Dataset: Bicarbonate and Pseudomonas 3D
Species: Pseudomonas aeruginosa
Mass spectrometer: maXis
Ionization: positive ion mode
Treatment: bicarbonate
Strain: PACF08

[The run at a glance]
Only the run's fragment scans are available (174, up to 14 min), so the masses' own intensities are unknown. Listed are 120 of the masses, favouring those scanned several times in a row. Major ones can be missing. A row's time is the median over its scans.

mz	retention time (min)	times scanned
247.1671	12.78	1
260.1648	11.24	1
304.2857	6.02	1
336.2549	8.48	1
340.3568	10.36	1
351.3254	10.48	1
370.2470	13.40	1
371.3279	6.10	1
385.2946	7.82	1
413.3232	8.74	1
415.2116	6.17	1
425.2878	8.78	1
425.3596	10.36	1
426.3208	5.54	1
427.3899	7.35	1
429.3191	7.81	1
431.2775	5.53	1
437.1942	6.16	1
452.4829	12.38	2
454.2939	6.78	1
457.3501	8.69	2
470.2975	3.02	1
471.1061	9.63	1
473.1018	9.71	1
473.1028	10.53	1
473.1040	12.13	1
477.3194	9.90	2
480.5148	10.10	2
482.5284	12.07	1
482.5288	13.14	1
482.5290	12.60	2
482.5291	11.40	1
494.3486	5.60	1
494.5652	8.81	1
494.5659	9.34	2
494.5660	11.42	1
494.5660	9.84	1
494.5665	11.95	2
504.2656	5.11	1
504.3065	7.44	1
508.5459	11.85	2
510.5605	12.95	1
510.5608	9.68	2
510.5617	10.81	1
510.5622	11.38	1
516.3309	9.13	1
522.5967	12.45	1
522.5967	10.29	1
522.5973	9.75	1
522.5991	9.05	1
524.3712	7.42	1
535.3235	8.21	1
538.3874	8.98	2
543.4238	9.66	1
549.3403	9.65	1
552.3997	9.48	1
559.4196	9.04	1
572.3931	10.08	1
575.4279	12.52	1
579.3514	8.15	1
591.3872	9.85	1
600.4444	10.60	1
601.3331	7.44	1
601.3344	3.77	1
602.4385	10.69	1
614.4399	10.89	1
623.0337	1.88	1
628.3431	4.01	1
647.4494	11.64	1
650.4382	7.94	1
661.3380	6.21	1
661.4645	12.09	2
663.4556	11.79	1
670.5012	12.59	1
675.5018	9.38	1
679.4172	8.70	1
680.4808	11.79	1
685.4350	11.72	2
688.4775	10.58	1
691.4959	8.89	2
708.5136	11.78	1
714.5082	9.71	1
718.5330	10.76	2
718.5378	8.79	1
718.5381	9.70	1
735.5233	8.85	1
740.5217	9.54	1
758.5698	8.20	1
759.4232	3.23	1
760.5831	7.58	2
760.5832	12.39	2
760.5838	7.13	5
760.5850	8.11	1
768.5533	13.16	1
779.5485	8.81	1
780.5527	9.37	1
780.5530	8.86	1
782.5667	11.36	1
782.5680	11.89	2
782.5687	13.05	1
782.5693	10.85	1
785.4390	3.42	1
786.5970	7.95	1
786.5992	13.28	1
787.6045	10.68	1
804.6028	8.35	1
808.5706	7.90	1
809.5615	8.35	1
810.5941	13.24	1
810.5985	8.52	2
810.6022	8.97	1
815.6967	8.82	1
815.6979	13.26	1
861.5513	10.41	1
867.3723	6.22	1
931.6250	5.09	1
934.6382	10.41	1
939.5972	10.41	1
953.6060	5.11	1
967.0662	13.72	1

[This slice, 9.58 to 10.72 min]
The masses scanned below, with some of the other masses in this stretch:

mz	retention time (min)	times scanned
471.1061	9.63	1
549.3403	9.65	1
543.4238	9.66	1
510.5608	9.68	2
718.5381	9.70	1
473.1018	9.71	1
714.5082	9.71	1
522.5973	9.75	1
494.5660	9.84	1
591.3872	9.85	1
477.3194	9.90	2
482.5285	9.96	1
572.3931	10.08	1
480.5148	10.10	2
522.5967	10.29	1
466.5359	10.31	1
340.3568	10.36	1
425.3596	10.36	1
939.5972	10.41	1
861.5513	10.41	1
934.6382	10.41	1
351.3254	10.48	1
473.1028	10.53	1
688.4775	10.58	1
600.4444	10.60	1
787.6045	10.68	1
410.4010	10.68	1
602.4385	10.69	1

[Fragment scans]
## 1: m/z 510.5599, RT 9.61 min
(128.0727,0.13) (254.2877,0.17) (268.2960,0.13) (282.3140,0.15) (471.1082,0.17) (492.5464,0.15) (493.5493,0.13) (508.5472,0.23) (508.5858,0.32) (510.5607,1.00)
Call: Tentative composition C34H72NO+.

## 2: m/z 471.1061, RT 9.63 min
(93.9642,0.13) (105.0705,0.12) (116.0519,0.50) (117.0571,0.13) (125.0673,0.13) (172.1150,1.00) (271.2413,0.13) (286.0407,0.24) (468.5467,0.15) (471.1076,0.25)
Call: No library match. Formula: undetermined. By mass alone: 105.0705 C8H9+.

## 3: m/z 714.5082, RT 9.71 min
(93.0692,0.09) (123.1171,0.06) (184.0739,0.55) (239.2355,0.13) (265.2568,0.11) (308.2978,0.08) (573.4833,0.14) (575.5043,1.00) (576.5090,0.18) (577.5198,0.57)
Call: Tentative composition C39H73NO8P+. Estimated probability 0.82. Likely class: Glycerophospholipids.
Peak assignments: 93.0692 C7H9+; 123.1171 C9H15+; 184.0739 C5H15NO4P+; 239.2355 C16H31O+; 573.4833 C37H65O4+; 575.5043 C37H67O4+; 577.5198 C37H69O4+

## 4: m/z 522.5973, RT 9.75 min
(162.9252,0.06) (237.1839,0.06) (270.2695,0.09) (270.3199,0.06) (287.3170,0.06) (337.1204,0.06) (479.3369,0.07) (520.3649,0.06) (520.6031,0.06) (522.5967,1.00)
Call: Tentative composition C36H76N+.

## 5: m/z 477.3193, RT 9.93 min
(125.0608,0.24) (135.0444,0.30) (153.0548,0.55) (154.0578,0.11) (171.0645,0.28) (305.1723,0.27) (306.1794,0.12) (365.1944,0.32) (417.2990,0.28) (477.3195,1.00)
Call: Likely formula C26H46O6 ([M+Na]+, ion C26H46NaO6+). Estimated probability 0.82.
Ranked candidates for C26H46O6 [M+Na]+: CCCCC(CC)COC(=O)C1CCC(OC(C)=O)CC1C(=O)OCC(CC)CCCC (in silico) (6%); CCCCC(CC)COC(=O)C1CC(OC(C)=O)CC(C(=O)OCC(CC)CCCC)C1 (in silico) (4%); other (90%)
Peak assignments: 135.0444 C8H7O2+; 153.0548 C8H9O3+; 171.0645 C8H11O4+; 305.1723 C16H26NaO4+; 365.1944 C18H30NaO6+; 477.3195 precursor

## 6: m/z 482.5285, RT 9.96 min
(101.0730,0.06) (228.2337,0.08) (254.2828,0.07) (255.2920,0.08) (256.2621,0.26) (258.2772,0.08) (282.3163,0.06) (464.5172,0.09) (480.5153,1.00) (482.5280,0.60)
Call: Likely formula C32H67NO ([M+H]+, ion C32H68NO+).

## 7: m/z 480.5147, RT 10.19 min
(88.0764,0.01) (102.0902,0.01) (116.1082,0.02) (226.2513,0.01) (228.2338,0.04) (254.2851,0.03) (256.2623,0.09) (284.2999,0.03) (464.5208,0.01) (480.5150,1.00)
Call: Likely formula C32H65NO ([M+H]+, ion C32H66NO+). Estimated probability 0.74.
Ranked candidates for C32H65NO [M+H]+: N-hexadecylhexadecanamide, CCCCCCCCCCCCCCCCNC(=O)CCCCCCCCCCCCCCC (45%); N-octadecyltetradecanamide, CCCCCCCCCCCCCCCCCCNC(=O)CCCCCCCCCCCCC (16%); other (39%)
Peak assignments: 88.0764 C4H10NO+; 102.0902 C5H12NO+; 226.2513 C15H32N+; 254.2851 C17H36N+; 256.2623 C16H34NO+; 480.5150 precursor

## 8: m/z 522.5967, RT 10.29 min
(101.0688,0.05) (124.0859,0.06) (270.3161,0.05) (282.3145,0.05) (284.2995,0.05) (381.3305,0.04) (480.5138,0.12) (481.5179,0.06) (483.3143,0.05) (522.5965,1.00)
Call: Tentative composition C36H76N+.

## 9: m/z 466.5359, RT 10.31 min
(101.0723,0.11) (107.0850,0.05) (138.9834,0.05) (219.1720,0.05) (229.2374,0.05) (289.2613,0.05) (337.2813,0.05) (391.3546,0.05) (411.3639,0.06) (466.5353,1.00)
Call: Tentative composition C32H68N+. A better scan would help confirm this.

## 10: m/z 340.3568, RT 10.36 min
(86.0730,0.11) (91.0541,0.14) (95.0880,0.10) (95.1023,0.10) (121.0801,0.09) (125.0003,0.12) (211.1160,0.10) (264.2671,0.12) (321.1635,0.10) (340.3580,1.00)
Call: Tentative composition C22H46NO+. A better scan would help confirm this.

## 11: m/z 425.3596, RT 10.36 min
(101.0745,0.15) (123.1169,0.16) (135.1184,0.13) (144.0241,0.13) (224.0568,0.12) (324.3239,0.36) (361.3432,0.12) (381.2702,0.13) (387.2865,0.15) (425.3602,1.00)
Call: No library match. Formula: undetermined. Precursor loses CH2O2 + H2O to 361.3432. By mass alone: 123.1169 C9H15+.

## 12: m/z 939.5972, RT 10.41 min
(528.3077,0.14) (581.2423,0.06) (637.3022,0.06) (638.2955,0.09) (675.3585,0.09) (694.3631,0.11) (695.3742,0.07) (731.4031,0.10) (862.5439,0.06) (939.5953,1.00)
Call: Tentative composition C56H84NaO10+. The call may need more than this one scan. Estimated probability 0.59.
Ranked candidates for C56H84O10 [M+Na]+: CC(C)(C)c1cc(CCC(=O)OCC(CO)(COC(=O)CCc2cc(C(C)(C)C)c(O)c(C(C)(C)C)c2)COC(=O)CCc2cc(C(C)(C)C)c(O)c(C(C)(C)C)c2)cc(C(C)(C)C)c1O (23%); COCC(COC(=O)CCc1cc(C(C)C)c(O)c(C(C)(C)C)c1)(COC(=O)CCc1cc(C(C)(C)C)c(O)c(C(C)(C)C)c1)COC(=O)CCc1cc(C(C)(C)C)c(O)c(C(C)(C)C)c1 (4%); other (73%)
Peak assignments: 694.3631 C38H55NaO10+•; 939.5953 precursor

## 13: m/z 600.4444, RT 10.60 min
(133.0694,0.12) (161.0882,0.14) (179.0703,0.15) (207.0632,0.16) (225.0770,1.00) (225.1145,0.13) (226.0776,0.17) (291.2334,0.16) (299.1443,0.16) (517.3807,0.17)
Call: Likely formula C33H58O8 ([M+NH4]+, ion C33H62NO8+). A better scan would help confirm this. Estimated probability 0.75.
Peak assignments: 179.0703 C10H11O3+; 207.0632 C11H11O4+; 225.0770 C11H13O5+; 225.1145 C15H15NO+•; 291.2334 C19H31O2+

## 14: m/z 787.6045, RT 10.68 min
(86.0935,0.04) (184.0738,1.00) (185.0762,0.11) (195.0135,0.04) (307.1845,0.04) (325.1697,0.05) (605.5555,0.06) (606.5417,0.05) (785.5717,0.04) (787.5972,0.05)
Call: Tentative composition C44H85NO8P+. What was isolated is the M+1 isotope of that ion. Estimated probability 0.66.

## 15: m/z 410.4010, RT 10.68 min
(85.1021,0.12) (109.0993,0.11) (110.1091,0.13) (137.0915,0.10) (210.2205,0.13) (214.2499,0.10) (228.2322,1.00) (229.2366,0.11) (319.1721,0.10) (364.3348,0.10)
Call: Tentative composition C26H52NO2+. Estimated probability 0.56.
Peak assignments: 85.1021 C6H13+; 210.2205 C14H28N+; 228.2322 C14H30NO+

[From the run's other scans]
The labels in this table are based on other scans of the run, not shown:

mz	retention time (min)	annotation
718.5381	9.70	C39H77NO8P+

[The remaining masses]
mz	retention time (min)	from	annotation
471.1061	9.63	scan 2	unassigned
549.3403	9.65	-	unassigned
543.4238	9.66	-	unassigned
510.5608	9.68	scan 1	tentatively C34H72NO+
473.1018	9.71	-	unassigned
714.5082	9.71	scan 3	tentatively C39H73NO8P+
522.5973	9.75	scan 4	tentatively C36H76N+
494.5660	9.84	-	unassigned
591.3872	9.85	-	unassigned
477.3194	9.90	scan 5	probably C26H46O6 [M+Na]+
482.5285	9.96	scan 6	probably C32H67NO [M+H]+
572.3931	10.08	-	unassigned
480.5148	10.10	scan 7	probably C32H65NO [M+H]+
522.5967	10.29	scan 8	tentatively C36H76N+
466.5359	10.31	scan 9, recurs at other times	tentatively C32H68N+ (perhaps background, or a peak's tail)
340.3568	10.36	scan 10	tentatively C22H46NO+
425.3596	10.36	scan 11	unassigned
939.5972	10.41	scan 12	tentatively C56H84NaO10+
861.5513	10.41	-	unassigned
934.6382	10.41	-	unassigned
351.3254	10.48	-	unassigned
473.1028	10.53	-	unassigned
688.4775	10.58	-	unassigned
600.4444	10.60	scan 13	probably C33H58O8 [M+NH4]+
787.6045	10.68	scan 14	perhaps an isotope peak of C44H85NO8P+
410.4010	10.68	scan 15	tentatively C26H52NO2+
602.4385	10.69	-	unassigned